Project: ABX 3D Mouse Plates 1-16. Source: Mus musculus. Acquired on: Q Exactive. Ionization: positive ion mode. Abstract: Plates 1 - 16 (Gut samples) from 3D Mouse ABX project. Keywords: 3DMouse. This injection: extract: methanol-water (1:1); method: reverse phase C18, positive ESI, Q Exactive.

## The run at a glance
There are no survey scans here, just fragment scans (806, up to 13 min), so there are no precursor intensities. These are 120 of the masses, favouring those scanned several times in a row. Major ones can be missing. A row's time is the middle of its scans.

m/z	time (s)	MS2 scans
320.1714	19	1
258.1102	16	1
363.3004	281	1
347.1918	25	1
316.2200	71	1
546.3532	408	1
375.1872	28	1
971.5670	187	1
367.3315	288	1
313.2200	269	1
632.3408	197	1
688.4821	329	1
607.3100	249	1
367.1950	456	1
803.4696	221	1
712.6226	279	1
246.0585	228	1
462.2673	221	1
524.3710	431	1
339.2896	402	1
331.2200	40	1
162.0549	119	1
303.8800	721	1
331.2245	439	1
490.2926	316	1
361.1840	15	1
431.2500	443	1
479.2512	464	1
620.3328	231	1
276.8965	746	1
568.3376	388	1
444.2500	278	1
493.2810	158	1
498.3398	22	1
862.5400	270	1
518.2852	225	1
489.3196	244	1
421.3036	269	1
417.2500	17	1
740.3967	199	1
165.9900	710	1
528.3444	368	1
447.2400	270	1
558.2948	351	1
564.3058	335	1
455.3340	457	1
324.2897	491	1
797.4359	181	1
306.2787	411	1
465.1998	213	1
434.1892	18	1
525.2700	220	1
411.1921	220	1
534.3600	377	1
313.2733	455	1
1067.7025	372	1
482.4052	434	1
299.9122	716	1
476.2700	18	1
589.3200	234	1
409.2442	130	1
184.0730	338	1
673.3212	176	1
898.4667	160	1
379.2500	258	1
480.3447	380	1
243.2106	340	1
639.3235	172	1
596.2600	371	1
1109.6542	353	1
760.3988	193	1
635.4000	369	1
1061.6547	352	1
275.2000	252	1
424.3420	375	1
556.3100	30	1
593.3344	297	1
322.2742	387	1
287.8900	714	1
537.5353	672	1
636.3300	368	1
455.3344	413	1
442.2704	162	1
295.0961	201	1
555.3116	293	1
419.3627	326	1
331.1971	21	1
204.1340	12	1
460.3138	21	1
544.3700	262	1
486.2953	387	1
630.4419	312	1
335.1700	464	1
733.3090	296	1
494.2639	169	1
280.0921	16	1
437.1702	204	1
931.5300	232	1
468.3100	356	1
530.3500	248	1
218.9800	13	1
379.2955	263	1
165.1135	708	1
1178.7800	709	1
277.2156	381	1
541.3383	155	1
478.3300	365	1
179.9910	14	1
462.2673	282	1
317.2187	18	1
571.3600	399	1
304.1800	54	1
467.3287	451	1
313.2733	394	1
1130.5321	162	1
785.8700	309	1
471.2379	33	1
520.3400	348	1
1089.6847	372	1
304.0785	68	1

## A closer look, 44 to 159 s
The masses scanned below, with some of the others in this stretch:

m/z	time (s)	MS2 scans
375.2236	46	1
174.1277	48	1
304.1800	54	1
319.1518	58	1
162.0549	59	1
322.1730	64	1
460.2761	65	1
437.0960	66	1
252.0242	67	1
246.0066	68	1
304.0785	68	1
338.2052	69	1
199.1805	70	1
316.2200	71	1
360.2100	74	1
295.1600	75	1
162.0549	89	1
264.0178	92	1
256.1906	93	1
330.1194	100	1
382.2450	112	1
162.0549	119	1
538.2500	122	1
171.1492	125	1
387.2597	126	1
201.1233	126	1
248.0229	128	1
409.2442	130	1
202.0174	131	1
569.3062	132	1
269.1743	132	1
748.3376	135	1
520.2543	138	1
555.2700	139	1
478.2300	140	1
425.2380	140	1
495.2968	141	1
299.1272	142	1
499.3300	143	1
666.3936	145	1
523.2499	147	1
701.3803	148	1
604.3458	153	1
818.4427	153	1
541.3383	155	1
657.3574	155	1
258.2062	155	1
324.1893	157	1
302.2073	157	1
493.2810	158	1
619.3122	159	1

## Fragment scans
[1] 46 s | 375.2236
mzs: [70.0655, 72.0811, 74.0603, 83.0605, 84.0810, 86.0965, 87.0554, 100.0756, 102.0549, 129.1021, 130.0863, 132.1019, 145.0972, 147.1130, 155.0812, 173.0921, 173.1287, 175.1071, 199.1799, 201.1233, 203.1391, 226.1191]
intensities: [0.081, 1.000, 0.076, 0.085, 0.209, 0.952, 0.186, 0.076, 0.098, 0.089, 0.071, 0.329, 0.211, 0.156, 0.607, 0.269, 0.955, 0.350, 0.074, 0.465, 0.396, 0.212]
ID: Likely formula C16H30N4O6 ([M+H]+, ion C16H31N4O6+).
Fragment ions: 226.1191: C10H16N3O3+; 203.1391: C9H19N2O3+; 201.1233: C9H17N2O3+; 199.1799: C11H23N2O+; 175.1071: C7H15N2O3+; 173.1287: C8H17N2O2+; 173.0921: C7H13N2O3+; 155.0812: C7H11N2O2+; 147.1130: C6H15N2O2+; 145.0972: C6H13N2O2+; 132.1019: C6H14NO2+; 130.0863: C6H12NO2+; 129.1021: C6H13N2O+; 102.0549: C4H8NO2+; 100.0756: C5H10NO+; 87.0554: C3H7N2O+; 86.0965: C5H12N+; 84.0810: C5H10N+; 83.0605: C4H7N2+; 74.0603: C3H8NO+; 72.0811: C4H10N+; 70.0655: C4H8N+

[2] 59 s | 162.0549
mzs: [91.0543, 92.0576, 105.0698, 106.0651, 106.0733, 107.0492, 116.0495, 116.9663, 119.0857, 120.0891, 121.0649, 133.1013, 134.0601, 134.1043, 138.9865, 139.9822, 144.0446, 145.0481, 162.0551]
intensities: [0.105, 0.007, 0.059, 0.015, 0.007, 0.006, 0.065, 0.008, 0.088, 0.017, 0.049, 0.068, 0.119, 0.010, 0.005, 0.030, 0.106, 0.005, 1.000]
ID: Likely formula C9H7NO2 ([M+H]+, ion C9H8NO2+).
Fragment ions: 162.0551: C9H8NO2+ precursor; 144.0446: C9H6NO+ (H2O lost); 134.0601: C8H8NO+ (CO lost); 116.0495: C8H6N+ (CH2O2 lost); 107.0492: C7H7O+ (C2HNO lost); 106.0651: C7H8N+ (C2O2 lost); 91.0543: C7H7+ (C2HNO2 lost)
Candidates for C9H7NO2 [M+H]+, with the chance of each: 3-hydroxy-1H-quinolin-2-one, O=c1[nH]c2ccccc2cc1O: 12%; 2,8-Quinolinediol, O=c1ccc2cccc(O)c2[nH]1: 7%; quinoline-2,6-diol, Oc1ccc2nc(O)ccc2c1: 6%; 2,4-Quinolinediol, Oc1cc(O)c2ccccc2n1: 5%; not listed: 70%

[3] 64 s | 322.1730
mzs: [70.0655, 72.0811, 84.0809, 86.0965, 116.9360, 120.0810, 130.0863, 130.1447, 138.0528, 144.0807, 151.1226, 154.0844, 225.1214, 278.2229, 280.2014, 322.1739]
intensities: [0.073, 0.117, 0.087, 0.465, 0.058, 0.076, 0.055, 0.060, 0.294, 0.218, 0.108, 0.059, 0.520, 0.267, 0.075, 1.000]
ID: Likely formula C14H25N3O4 ([M+Na]+, ion C14H25N3NaO4+).
Fragment ions: 322.1739: C14H25N3NaO4+ precursor; 225.1214: C9H18N2NaO3+ (C5H7NO lost); 154.0844: C6H13NNaO2+; 151.1226: C9H15N2+; 144.0807: C10H10N+; 138.0528: C5H9NNaO2+; 130.0863: C6H12NO2+; 120.0810: C8H10N+; 86.0965: C5H12N+; 84.0809: C5H10N+; 72.0811: C4H10N+; 70.0655: C4H8N+
Candidates for C14H25N3O4 [M+Na]+, with the chance of each: Leu-Ala-Pro, CC(C)CC(N)C(=O)NC(C)C(=O)N1CCCC1C(=O)O: 22%; Ile-Ala-Pro, CCC(C)C(N)C(=O)NC(C)C(=O)N1CCCC1C(=O)O: 10%; not listed: 68%

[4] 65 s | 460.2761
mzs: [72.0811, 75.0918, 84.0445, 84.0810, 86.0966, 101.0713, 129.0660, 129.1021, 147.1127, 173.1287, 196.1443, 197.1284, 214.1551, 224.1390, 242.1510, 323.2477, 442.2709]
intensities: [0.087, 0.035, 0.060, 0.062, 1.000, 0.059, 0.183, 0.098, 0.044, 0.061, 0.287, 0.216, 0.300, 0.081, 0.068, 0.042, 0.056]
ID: Likely formula C20H37N5O7 ([M+H]+, ion C20H38N5O7+).
Fragment ions: 242.1510: C11H20N3O3+; 224.1390: C11H18N3O2+; 214.1551: C10H20N3O2+; 197.1284: C10H17N2O2+; 196.1443: C10H18N3O+; 173.1287: C8H17N2O2+; 147.1127: C6H15N2O2+; 129.1021: C6H13N2O+; 129.0660: C5H9N2O2+; 101.0713: C4H9N2O+; 86.0966: C5H12N+; 84.0810: C5H10N+; 84.0445: C4H6NO+; 72.0811: C4H10N+

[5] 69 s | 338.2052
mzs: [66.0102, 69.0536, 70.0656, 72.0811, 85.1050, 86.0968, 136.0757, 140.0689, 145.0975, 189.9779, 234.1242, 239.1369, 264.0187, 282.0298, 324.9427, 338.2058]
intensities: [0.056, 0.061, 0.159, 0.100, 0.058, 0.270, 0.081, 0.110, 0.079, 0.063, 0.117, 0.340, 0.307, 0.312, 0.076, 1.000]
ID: Likely formula C15H29N3O4 ([M+Na]+, ion C15H29N3NaO4+).
Fragment ions: 338.2058: C15H29N3NaO4+ precursor; 239.1369: C10H20N2NaO3+ (C5H9NO lost); 145.0975: C6H13N2O2+; 140.0689: C5H11NNaO2+; 136.0757: C8H10NO+; 86.0968: C5H12N+; 72.0811: C4H10N+; 70.0656: C4H8N+; 66.0102: C4H2O+•

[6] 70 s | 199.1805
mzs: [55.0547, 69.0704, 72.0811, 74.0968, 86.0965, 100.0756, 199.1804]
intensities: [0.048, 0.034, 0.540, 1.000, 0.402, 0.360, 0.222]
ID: Likely formula C11H22N2O ([M+H]+, ion C11H23N2O+).
Fragment ions: 199.1804: C11H23N2O+ precursor; 100.0756: C5H10NO+ (C6H13N lost); 86.0965: C5H12N+; 74.0968: C4H12N+; 72.0811: C4H10N+; 55.0547: C4H7+
Candidates for C11H22N2O [M+H]+, with the chance of each: 3-cyclohexyl-1,1-diethylurea, CCN(CC)C(=O)NC1CCCCC1: 41%; not listed: 59%

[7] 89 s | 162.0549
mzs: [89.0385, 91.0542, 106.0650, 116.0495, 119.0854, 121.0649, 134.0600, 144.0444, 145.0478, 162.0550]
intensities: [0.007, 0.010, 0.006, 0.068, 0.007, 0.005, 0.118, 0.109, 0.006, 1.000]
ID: Likely formula C9H7NO2 ([M+H]+, ion C9H8NO2+).
Fragment ions: 162.0550: C9H8NO2+ precursor; 144.0444: C9H6NO+ (H2O lost); 134.0600: C8H8NO+ (CO lost); 116.0495: C8H6N+ (CH2O2 lost); 106.0650: C7H8N+ (C2O2 lost); 91.0542: C7H7+ (C2HNO2 lost); 89.0385: C7H5+ (C2H3NO2 lost)
Candidates for C9H7NO2 [M+H]+, with the chance of each: Quinoline-4,8-diol, Oc1ccnc2c(O)cccc12: 6%; quinoline-2,6-diol, Oc1ccc2nc(O)ccc2c1: 5%; 1,5-isoquinolinediol, O=c1[nH]ccc2c(O)cccc12: 4%; 4,6-Dihydroxyquinoline, O=c1cc[nH]c2ccc(O)cc12: 4%; not listed: 81%

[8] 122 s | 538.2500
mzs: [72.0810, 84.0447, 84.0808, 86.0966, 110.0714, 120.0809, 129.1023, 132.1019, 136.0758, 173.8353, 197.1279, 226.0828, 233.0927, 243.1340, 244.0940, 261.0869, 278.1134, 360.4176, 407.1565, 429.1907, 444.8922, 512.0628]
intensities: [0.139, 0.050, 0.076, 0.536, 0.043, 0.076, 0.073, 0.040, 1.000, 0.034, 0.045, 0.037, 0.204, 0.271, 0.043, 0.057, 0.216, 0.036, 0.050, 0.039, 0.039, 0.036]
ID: Likely formula C24H35N5O9 ([M+H]+, ion C24H36N5O9+). Class: Polypeptides.
Fragment ions: 407.1565: C18H23N4O7+; 278.1134: C13H16N3O4+; 261.0869: C13H13N2O4+; 244.0940: C9H14N3O5+; 243.1340: C11H19N2O4+; 233.0927: C12H13N2O3+; 197.1279: C10H17N2O2+; 136.0758: C8H10NO+; 129.1023: C6H13N2O+; 120.0809: C8H10N+; 110.0714: C5H8N3+; 86.0966: C5H12N+; 84.0808: C5H10N+; 84.0447: C4H6NO+; 72.0810: C4H10N+
Candidates for C24H35N5O9 [M+H]+, with the chance of each: CC(C)CC(NC(=O)C(CCC(=O)O)NC(=O)C(CC(N)=O)NC(=O)C(N)Cc1ccc(O)cc1)C(=O)O (in silico): 7%; CCC(C)C(NC(=O)C(CCC(=O)O)NC(=O)C(CC(N)=O)NC(=O)C(N)Cc1ccc(O)cc1)C(=O)O (in silico): 7%; not listed: 86%

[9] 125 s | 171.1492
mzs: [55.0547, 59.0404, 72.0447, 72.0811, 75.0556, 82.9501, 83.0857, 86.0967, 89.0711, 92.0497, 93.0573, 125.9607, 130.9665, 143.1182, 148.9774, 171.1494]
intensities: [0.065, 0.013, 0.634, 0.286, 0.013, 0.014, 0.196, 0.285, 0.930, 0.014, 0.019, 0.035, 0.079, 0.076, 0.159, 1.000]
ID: Likely formula C9H18N2O ([M+H]+, ion C9H19N2O+).
Fragment ions: 171.1494: C9H19N2O+ precursor; 143.1182: C7H15N2O+ (C2H4 lost); 89.0711: C3H9N2O+ (C6H10 lost); 86.0967: C5H12N+ (C4H7NO lost); 83.0857: C6H11+ (C3H8N2O lost); 72.0811: C4H10N+ (C5H9NO lost); 72.0447: C3H6NO+ (C6H13N lost); 55.0547: C4H7+
Candidates for C9H18N2O [M+H]+, with the chance of each: 3-Cyclohexyl-1,1-dimethylurea, CN(C)C(=O)NC1CCCCC1: 17%; not listed: 83%

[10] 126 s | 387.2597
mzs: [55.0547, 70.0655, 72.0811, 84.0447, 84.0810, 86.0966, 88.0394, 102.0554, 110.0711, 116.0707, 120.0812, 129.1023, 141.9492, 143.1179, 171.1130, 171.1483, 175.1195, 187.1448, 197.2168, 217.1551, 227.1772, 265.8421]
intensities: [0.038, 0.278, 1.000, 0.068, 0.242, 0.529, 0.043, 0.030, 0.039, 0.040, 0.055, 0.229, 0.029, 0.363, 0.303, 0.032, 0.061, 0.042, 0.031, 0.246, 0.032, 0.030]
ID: Likely formula C18H34N4O5 ([M+H]+, ion C18H35N4O5+). Class: Polypeptides.
Fragment ions: 217.1551: C10H21N2O3+; 187.1448: C9H19N2O2+; 175.1195: C6H15N4O2+; 171.1130: C8H15N2O2+; 143.1179: C7H15N2O+; 129.1023: C6H13N2O+; 120.0812: C8H10N+; 116.0707: C5H10NO2+; 88.0394: C3H6NO2+; 86.0966: C5H12N+; 84.0810: C5H10N+; 84.0447: C4H6NO+; 72.0811: C4H10N+; 70.0655: C4H8N+

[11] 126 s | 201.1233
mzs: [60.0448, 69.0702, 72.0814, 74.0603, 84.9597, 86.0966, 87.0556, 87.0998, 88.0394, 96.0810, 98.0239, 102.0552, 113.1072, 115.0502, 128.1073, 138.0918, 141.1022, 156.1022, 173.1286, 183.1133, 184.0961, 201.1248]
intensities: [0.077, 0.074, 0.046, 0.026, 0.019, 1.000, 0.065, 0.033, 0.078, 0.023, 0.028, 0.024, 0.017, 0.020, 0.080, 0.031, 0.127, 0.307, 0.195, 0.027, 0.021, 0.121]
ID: Composition C9H17N2O3+; not identified further. Class: Carboxylic acids and derivatives.
Fragment ions: 201.1248: C9H17N2O3+ precursor; 173.1286: C8H17N2O2+ (CO lost); 156.1022: C8H14NO2+ (CH3NO lost); 141.1022: C7H13N2O+ (C2H4O2 lost); 128.1073: C7H14NO+ (C2H3NO2 lost); 88.0394: C3H6NO2+; 87.0556: C3H7N2O+; 86.0966: C5H12N+; 72.0814: C4H10N+; 69.0702: C5H9+; 60.0448: C2H6NO+

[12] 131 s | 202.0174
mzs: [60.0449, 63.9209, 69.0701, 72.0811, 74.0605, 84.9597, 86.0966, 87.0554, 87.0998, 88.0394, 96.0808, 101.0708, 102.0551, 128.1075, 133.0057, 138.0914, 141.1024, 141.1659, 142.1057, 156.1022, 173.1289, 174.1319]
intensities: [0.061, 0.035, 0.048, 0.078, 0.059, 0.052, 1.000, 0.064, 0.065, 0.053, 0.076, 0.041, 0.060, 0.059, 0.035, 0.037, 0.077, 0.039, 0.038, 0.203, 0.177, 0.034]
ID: Low-mass fragments fit 88.0394 C3H6NO2+, 60.0449 C2H6NO+.

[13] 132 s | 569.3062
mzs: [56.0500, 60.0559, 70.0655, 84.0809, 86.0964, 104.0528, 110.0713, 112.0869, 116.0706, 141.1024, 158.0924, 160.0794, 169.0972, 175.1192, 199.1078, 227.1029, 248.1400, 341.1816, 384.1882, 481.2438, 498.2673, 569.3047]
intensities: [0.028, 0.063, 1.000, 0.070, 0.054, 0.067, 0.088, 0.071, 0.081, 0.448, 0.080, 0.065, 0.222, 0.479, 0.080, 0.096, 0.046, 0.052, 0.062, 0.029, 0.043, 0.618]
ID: Likely formula C24H40N8O8 ([M+H]+, ion C24H41N8O8+). Class: Polypeptides.
Fragment ions: 569.3047: C24H41N8O8+ precursor; 498.2673: C21H36N7O7+ (C3H5NO lost); 384.1882: C16H26N5O6+; 341.1816: C15H25N4O5+; 248.1400: C13H18N3O2+; 227.1029: C10H15N2O4+; 199.1078: C9H15N2O3+; 175.1192: C6H15N4O2+; 169.0972: C8H13N2O2+; 158.0924: C6H12N3O2+; 141.1024: C7H13N2O+; 116.0706: C5H10NO2+; 112.0869: C5H10N3+; 110.0713: C5H8N3+; 86.0964: C5H12N+; 84.0809: C5H10N+; 70.0655: C4H8N+
Candidates for C24H40N8O8 [M+H]+, with the chance of each: CC(N)C(=O)N1CCCC1C(=O)N1CCCC1C(=O)NC(CCC(=O)O)C(=O)NC(CCCNC(=N)N)C(=O)O (in silico): 17%; not listed: 83%

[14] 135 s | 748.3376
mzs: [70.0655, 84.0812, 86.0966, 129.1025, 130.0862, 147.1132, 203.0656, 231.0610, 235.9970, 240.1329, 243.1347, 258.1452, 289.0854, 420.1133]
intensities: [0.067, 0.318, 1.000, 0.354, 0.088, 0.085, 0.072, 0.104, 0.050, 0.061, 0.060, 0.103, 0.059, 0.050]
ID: Low-mass fragments fit 147.1132 C6H15N2O2+, 130.0862 C6H12NO2+, 129.1025 C6H13N2O+, 86.0966 C5H12N+, 84.0812 C5H10N+, 70.0655 C4H8N+. Possible markers: 86.0966 (leucine or isoleucine immonium), 84.0812 (lysine or pipecolate immonium).

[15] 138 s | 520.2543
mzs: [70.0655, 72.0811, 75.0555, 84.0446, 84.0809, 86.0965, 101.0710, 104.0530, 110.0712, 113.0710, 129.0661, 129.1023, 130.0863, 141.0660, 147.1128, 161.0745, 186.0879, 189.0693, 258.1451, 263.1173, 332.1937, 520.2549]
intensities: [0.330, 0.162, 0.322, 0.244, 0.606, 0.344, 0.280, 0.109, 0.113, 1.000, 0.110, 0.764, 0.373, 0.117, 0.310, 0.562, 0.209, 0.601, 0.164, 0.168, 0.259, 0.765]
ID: Likely formula C20H37N7O7S ([M+H]+, ion C20H38N7O7S+). Class: Polypeptides.
Fragment ions: 520.2549: C20H38N7O7S+ precursor; 332.1937: C13H26N5O5+; 258.1451: C11H20N3O4+; 186.0879: C7H12N3O3+; 161.0745: C6H13N2OS+; 147.1128: C6H15N2O2+; 141.0660: C6H9N2O2+; 130.0863: C6H12NO2+; 129.1023: C6H13N2O+; 129.0661: C5H9N2O2+; 113.0710: C5H9N2O+; 110.0712: C5H8N3+; 104.0530: C4H10NS+; 101.0710: C4H9N2O+; 86.0965: C5H12N+; 84.0809: C5H10N+; 84.0446: C4H6NO+; 75.0555: C2H7N2O+; 72.0811: C4H10N+; 70.0655: C4H8N+
Candidates for C20H37N7O7S [M+H]+, with the chance of each: CSCCC(NC(=O)CN)C(=O)NCC(=O)NC(CCC(N)=O)C(=O)NC(CCCCN)C(=O)O (in silico): 21%; not listed: 79%

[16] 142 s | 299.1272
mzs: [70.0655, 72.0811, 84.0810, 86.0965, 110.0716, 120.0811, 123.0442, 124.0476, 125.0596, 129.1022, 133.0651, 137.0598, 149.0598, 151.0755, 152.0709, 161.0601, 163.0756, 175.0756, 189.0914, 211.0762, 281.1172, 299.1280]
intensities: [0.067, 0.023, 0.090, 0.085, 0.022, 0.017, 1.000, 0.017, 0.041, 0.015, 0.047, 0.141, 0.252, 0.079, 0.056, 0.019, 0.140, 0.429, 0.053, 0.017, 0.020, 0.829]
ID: Composition C18H19O4+; not identified further.
Fragment ions: 299.1280: C18H19O4+ precursor; 189.0914: C12H13O2+; 175.0756: C11H11O2+; 163.0756: C10H11O2+; 151.0755: C9H11O2+; 149.0598: C9H9O2+; 137.0598: C8H9O2+; 133.0651: C9H9O+; 125.0596: C7H9O2+; 123.0442: C7H7O2+

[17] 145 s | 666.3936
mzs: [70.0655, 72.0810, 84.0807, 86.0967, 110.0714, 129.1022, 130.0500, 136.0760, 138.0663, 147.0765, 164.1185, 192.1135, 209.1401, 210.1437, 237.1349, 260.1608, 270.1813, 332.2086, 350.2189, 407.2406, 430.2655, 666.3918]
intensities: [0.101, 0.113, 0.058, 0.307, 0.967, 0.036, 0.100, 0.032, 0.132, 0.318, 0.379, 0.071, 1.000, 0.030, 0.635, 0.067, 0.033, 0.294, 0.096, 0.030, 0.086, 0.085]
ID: Likely formula C30H51N9O8 ([M+H]+, ion C30H52N9O8+).
Fragment ions: 666.3918: C30H52N9O8+ precursor; 430.2655: C19H36N5O6+; 260.1608: C11H22N3O4+; 237.1349: C11H17N4O2+; 209.1401: C10H17N4O+; 192.1135: C10H14N3O+; 164.1185: C9H14N3+; 147.0765: C5H11N2O3+; 138.0663: C6H8N3O+; 130.0500: C5H8NO3+; 110.0714: C5H8N3+; 86.0967: C5H12N+; 84.0807: C5H10N+; 72.0810: C4H10N+; 70.0655: C4H8N+

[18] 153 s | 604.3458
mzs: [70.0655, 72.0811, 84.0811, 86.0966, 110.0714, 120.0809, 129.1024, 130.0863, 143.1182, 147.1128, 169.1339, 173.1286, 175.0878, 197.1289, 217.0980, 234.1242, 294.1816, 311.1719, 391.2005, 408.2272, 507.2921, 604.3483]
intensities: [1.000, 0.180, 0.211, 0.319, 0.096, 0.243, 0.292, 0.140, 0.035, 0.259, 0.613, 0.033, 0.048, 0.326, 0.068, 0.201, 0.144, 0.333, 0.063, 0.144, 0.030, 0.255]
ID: Likely formula C29H45N7O7 ([M+H]+, ion C29H46N7O7+).
Fragment ions: 604.3483: C29H46N7O7+ precursor; 311.1719: C14H23N4O4+; 294.1816: C15H24N3O3+; 234.1242: C12H16N3O2+; 217.0980: C12H13N2O2+; 197.1289: C10H17N2O2+; 169.1339: C9H17N2O+; 147.1128: C6H15N2O2+; 130.0863: C6H12NO2+; 129.1024: C6H13N2O+; 120.0809: C8H10N+; 110.0714: C5H8N3+; 86.0966: C5H12N+; 84.0811: C5H10N+; 72.0811: C4H10N+; 70.0655: C4H8N+
Candidates for C29H45N7O7 [M+H]+, with the chance of each: CC(C)C(NC(=O)C1CCCN1)C(=O)NC(CC(N)=O)C(=O)NC(Cc1ccccc1)C(=O)NC(CCCCN)C(=O)O (in silico): 19%; not listed: 81%

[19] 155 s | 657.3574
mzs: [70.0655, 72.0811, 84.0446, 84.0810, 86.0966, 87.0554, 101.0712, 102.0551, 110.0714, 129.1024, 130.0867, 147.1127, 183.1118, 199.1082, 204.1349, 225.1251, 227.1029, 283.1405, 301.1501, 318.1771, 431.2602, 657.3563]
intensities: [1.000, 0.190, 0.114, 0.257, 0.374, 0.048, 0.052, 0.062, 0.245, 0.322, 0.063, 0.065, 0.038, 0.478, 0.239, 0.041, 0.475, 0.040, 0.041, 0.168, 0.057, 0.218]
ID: Likely formula C28H48N8O10 ([M+H]+, ion C28H49N8O10+). Class: Polypeptides.
Fragment ions: 657.3563: C28H49N8O10+ precursor; 318.1771: C12H24N5O5+; 227.1029: C10H15N2O4+; 204.1349: C8H18N3O3+; 199.1082: C9H15N2O3+; 147.1127: C6H15N2O2+; 130.0867: C6H12NO2+; 129.1024: C6H13N2O+; 110.0714: C5H8N3+; 102.0551: C4H8NO2+; 101.0712: C4H9N2O+; 87.0554: C3H7N2O+; 86.0966: C5H12N+; 84.0810: C5H10N+; 84.0446: C4H6NO+; 72.0811: C4H10N+; 70.0655: C4H8N+
Candidates for C28H48N8O10 [M+H]+, with the chance of each: CCC(C)C(NC(=O)C(CCC(=O)O)NC(=O)C1CCCN1)C(=O)NC(CC(N)=O)C(=O)NCC(=O)NC(CCCCN)C(=O)O (in silico): 5%; CC(C)CC(NC(=O)C(CCC(=O)O)NC(=O)C1CCCN1)C(=O)NC(CC(N)=O)C(=O)NCC(=O)NC(CCCCN)C(=O)O (in silico): 5%; not listed: 90%

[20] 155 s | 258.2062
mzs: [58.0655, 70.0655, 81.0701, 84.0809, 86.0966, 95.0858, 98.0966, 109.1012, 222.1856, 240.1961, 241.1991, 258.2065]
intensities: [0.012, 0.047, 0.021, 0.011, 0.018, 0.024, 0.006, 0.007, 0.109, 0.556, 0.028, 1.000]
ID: Likely formula C14H27NO3 ([M+H]+, ion C14H28NO3+).
Fragment ions: 258.2065: C14H28NO3+ precursor; 240.1961: C14H26NO2+ (H2O lost); 222.1856: C14H24NO+ (2 H2O lost); 95.0858: C7H11+; 70.0655: C4H8N+
Candidates for C14H27NO3 [M+H]+, with the chance of each: CC1NC(CCCCCCCC(=O)O)CCC1O: 21%; not listed: 79%

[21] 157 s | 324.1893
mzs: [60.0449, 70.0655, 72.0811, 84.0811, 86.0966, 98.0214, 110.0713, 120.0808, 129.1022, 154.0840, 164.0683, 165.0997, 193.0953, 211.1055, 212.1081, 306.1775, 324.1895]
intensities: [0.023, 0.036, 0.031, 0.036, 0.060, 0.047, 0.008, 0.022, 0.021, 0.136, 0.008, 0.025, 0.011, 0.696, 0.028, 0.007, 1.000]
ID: Likely formula C14H27N3O4 ([M+Na]+, ion C14H27N3NaO4+).
Fragment ions: 324.1895: C14H27N3NaO4+ precursor; 211.1055: C8H16N2NaO3+; 154.0840: C6H13NNaO2+; 98.0214: C2H5NNaO2+; 86.0966: C5H12N+; 84.0811: C5H10N+; 72.0811: C4H10N+; 70.0655: C4H8N+

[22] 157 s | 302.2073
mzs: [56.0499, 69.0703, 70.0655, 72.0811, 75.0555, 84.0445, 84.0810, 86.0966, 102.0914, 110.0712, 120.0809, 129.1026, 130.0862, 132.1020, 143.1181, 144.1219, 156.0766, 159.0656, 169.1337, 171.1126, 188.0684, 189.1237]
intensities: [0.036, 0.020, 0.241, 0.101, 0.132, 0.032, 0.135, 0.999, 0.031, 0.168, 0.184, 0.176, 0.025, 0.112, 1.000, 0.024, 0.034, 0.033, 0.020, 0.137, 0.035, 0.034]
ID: Appears at about the same time as scan 21, and the two masses fit one molecule, C14H27N3O4, as [M+Na]+ there and [M+H]+ here. That would make the ion C14H28N3O4+.
Fragment ions: 171.1126: C8H15N2O2+; 143.1181: C7H15N2O+; 132.1020: C6H14NO2+; 129.1026: C6H13N2O+; 120.0809: C8H10N+; 110.0712: C5H8N3+; 86.0966: C5H12N+; 84.0810: C5H10N+; 75.0555: C2H7N2O+; 72.0811: C4H10N+; 70.0655: C4H8N+

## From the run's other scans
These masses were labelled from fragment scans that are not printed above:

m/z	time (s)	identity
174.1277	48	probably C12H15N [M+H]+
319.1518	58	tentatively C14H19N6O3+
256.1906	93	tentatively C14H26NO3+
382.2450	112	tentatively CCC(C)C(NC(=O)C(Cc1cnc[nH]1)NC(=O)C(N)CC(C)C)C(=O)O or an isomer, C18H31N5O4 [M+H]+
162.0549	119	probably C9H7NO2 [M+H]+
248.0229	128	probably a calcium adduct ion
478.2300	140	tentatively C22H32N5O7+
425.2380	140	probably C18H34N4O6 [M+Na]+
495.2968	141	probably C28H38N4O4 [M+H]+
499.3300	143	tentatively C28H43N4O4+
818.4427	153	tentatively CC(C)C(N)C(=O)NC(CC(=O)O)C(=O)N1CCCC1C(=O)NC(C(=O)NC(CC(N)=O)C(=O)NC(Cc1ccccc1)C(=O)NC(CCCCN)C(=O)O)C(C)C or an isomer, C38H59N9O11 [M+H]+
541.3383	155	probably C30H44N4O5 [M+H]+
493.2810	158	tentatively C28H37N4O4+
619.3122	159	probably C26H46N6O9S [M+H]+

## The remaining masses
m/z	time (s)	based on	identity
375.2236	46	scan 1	probably C16H30N4O6 [M+H]+
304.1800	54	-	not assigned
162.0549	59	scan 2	probably C9H7NO2 [M+H]+
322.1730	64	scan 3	probably C14H25N3O4 [M+Na]+
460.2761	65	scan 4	probably C20H37N5O7 [M+H]+
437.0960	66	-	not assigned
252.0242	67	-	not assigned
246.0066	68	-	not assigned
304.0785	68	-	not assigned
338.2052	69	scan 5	probably C15H29N3O4 [M+Na]+
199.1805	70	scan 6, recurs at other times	probably C11H22N2O [M+H]+ (perhaps background, or a peak's tail)
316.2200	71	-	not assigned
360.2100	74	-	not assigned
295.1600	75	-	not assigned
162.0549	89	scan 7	probably C9H7NO2 [M+H]+
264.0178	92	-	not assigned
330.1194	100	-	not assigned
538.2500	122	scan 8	probably C24H35N5O9 [M+H]+
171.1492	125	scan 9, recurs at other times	probably C9H18N2O [M+H]+ (perhaps background, or a peak's tail)
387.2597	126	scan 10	probably C18H34N4O5 [M+H]+
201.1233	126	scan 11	C9H17N2O3+
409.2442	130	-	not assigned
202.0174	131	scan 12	not assigned
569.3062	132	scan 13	probably C24H40N8O8 [M+H]+
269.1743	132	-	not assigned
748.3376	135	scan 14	not assigned
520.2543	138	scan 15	probably C20H37N7O7S [M+H]+
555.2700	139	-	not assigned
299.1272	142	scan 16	C18H19O4+
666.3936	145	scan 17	probably C30H51N9O8 [M+H]+
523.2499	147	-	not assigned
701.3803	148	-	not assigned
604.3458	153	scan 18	probably C29H45N7O7 [M+H]+
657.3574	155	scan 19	probably C28H48N8O10 [M+H]+
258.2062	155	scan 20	probably C14H27NO3 [M+H]+
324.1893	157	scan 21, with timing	probably [M+Na]+ of the molecule that gives 302.2073 (C14H27N3O4)
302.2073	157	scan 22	probably C14H27N3O4 [M+H]+

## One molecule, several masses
- At 157 s, 2 masses probably come from one molecule, C14H27N3O4: 302.2073 [M+H]+ and 324.1893 [M+Na]+.